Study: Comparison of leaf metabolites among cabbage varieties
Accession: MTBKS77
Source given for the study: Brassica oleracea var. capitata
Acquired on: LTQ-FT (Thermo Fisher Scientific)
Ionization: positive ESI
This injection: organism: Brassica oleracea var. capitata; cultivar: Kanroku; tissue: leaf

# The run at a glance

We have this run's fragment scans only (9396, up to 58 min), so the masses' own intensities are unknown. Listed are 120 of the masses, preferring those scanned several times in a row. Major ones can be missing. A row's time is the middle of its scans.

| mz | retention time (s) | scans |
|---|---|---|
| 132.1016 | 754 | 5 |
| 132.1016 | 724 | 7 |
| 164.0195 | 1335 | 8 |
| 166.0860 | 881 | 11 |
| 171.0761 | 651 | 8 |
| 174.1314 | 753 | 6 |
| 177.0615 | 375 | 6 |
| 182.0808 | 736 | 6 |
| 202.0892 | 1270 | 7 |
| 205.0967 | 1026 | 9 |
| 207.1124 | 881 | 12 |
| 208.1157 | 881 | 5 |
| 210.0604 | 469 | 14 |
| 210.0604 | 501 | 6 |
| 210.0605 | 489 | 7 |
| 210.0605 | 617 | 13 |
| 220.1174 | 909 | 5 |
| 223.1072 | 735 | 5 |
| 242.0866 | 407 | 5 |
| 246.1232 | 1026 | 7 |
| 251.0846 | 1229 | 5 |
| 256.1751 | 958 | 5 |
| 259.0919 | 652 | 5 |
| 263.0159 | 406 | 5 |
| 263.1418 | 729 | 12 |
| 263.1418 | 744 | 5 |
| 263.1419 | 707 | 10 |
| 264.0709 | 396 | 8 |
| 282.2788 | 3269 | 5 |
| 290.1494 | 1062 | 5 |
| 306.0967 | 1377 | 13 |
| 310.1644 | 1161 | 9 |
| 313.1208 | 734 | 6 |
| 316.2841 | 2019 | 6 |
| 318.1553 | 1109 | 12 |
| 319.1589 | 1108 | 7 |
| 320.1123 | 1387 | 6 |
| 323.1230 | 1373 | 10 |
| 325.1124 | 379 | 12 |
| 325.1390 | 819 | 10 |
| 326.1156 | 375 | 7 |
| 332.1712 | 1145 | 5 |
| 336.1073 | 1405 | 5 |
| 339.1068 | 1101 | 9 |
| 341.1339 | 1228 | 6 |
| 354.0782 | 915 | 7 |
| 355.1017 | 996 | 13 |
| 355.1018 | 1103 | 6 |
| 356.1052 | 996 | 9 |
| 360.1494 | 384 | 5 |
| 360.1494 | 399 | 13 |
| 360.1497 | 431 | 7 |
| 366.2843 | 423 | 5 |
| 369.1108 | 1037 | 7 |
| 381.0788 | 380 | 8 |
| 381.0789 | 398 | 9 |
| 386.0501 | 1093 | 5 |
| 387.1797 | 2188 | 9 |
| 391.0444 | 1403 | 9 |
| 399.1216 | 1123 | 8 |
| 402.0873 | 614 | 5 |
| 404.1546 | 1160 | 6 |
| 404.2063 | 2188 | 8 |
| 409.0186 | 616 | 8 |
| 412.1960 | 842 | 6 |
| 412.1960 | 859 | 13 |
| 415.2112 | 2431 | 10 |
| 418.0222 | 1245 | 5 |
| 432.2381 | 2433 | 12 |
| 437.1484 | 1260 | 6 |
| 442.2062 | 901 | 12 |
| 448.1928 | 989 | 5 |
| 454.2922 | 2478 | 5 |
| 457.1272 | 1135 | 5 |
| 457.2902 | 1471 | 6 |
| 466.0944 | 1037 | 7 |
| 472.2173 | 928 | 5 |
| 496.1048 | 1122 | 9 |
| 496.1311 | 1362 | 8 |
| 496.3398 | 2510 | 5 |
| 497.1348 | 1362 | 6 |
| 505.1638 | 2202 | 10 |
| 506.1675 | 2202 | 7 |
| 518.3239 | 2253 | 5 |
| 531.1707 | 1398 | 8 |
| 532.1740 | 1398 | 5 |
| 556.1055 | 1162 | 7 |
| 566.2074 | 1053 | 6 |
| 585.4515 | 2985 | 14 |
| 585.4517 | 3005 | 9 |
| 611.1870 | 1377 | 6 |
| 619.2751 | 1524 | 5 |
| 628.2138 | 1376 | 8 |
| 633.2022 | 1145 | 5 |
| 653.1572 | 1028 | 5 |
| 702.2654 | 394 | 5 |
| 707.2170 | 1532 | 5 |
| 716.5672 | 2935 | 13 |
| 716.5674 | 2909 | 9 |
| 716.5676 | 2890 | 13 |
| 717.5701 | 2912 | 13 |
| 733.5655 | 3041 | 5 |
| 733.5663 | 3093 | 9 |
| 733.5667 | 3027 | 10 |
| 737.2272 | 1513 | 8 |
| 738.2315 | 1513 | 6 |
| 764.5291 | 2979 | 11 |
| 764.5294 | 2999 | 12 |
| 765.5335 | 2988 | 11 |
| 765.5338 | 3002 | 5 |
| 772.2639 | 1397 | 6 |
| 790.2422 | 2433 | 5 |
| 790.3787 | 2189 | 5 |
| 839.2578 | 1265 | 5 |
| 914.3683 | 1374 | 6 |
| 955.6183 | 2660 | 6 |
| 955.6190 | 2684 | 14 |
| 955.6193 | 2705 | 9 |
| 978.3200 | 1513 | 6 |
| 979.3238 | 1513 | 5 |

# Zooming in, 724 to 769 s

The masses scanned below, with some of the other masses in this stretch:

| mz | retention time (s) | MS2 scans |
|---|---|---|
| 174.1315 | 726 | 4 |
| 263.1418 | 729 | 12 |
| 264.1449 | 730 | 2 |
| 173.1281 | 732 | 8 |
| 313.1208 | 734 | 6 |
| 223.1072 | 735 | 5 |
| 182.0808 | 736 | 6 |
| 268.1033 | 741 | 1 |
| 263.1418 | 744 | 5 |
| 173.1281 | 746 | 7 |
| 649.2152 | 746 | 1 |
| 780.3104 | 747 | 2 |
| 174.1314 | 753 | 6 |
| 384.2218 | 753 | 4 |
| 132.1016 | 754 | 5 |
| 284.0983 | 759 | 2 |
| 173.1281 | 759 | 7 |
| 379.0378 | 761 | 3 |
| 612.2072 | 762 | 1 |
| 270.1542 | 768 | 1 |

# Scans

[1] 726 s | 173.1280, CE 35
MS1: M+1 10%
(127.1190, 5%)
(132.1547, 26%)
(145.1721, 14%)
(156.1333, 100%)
Ion formula C8H17N2O2+; adduct and structure open. A better scan would help confirm this. Much of the strong signal is not assigned to this ion.

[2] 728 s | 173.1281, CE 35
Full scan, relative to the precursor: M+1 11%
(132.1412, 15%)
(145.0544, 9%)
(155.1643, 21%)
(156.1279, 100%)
Ion formula C8H17N2O2+; adduct and structure open. A better scan would help confirm this. Much of the strong signal is not assigned to this ion.

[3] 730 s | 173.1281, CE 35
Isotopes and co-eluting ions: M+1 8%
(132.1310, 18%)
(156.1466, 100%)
Best ion formula, uncertain: C8H17N2O2+. A better scan would help confirm this. Much of the strong signal is not assigned to this ion.

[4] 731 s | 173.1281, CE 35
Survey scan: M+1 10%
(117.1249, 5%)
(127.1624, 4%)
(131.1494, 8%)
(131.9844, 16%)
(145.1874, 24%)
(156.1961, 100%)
Ion formula C8H17N2O2+; adduct and structure open. A better scan would help confirm this. Much of the strong signal is not assigned to this ion.

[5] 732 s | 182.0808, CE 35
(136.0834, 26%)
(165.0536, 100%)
Mass differences fit NH3 to 165.0536. Ion formula C9H12NO3+; adduct and structure open. A better scan would help confirm this.

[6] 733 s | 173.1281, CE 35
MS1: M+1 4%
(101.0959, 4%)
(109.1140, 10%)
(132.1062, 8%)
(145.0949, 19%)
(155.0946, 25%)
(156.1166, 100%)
Ion formula C8H17N2O2+; adduct and structure open. A better scan would help confirm this. Much of the strong signal is not assigned to this ion.

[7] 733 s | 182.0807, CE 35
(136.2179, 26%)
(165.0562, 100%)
Ion formula C9H12NO3+; adduct and structure open. A better scan would help confirm this.

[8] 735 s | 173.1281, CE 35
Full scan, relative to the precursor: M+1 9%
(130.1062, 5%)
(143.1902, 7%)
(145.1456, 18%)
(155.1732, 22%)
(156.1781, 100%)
Best ion formula, uncertain: C8H17N2O2+. A better scan would help confirm this. Much of the strong signal is not assigned to this ion.

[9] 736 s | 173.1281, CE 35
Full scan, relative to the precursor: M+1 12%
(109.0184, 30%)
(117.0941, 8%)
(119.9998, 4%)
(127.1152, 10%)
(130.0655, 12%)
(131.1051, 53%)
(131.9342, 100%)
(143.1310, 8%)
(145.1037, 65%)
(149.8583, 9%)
Best ion formula, uncertain: C8H17N2O2+. A better scan would help confirm this. Much of the strong signal is not assigned to this ion.

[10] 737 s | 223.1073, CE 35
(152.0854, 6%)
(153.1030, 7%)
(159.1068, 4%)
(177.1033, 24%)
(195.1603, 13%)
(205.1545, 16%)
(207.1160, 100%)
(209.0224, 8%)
Mass differences fit CH2O2 to 177.1033. Best ion formula, uncertain: C11H15N2O3+. Another ion of the same compound would help confirm this. Much of the strong signal is not assigned to this ion.

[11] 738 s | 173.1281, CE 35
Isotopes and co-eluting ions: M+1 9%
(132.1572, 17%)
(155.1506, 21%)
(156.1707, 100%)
Best ion formula, uncertain: C8H17N2O2+. A better scan would help confirm this. Much of the strong signal is not assigned to this ion.

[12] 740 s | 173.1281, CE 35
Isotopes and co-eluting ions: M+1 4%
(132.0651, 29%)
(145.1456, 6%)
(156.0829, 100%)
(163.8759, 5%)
Ion formula C8H17N2O2+; adduct and structure open. A better scan would help confirm this. Much of the strong signal is not assigned to this ion.

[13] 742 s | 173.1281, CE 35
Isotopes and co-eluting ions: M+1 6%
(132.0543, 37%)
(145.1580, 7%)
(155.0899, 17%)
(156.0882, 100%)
Ion formula C8H17N2O2+; adduct and structure open. A better scan would help confirm this.

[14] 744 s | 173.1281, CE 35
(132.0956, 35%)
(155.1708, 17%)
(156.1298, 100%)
Best ion formula, uncertain: C8H17N2O2+. A better scan would help confirm this. Much of the strong signal is not assigned to this ion.

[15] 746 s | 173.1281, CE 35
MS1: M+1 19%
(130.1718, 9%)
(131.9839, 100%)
Best ion formula, uncertain: C8H17N2O2+. A better scan would help confirm this. Much of the strong signal is not assigned to this ion.

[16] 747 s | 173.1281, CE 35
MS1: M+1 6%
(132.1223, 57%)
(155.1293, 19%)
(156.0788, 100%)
Best ion formula, uncertain: C8H17N2O2+. A better scan would help confirm this. Much of the strong signal is not assigned to this ion.

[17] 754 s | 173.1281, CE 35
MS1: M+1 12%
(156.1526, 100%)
Best ion formula, uncertain: C8H17N2O2+. Another ion of the same compound would help confirm this. Much of the strong signal is not assigned to this ion.

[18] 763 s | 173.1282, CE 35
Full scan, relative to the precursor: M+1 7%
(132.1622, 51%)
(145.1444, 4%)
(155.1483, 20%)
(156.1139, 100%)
Best ion formula, uncertain: C8H17N2O2+. Another ion of the same compound would help confirm this. Much of the strong signal is not assigned to this ion.

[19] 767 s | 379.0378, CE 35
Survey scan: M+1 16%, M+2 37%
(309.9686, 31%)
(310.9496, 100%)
Reads as inorganic or metal-containing ion. A better scan would help confirm this.

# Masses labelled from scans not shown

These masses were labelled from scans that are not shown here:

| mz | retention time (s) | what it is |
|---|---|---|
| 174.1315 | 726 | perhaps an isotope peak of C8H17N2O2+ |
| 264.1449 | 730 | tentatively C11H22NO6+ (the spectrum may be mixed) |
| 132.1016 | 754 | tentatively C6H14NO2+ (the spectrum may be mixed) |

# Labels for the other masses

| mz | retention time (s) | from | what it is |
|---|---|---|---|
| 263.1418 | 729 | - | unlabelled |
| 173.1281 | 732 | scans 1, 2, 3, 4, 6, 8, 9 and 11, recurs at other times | probably C8H17N2O2+ (the spectrum may be mixed) (perhaps background, or a peak's tail) |
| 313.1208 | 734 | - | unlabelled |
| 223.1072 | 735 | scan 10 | tentatively C11H15N2O3+ (the spectrum may be mixed) |
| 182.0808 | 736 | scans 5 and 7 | probably C9H12NO3+ |
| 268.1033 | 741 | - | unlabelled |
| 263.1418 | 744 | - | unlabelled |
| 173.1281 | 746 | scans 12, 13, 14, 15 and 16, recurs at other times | probably C8H17N2O2+ (the spectrum may be mixed) (perhaps background, or a peak's tail) |
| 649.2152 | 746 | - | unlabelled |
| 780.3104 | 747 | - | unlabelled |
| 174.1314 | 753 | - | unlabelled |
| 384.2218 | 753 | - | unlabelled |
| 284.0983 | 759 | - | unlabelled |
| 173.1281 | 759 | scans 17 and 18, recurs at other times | tentatively C8H17N2O2+ (the spectrum may be mixed) (perhaps background, or a peak's tail) |
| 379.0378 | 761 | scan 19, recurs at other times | probably an inorganic or metal-containing ion (perhaps background, or a peak's tail) |
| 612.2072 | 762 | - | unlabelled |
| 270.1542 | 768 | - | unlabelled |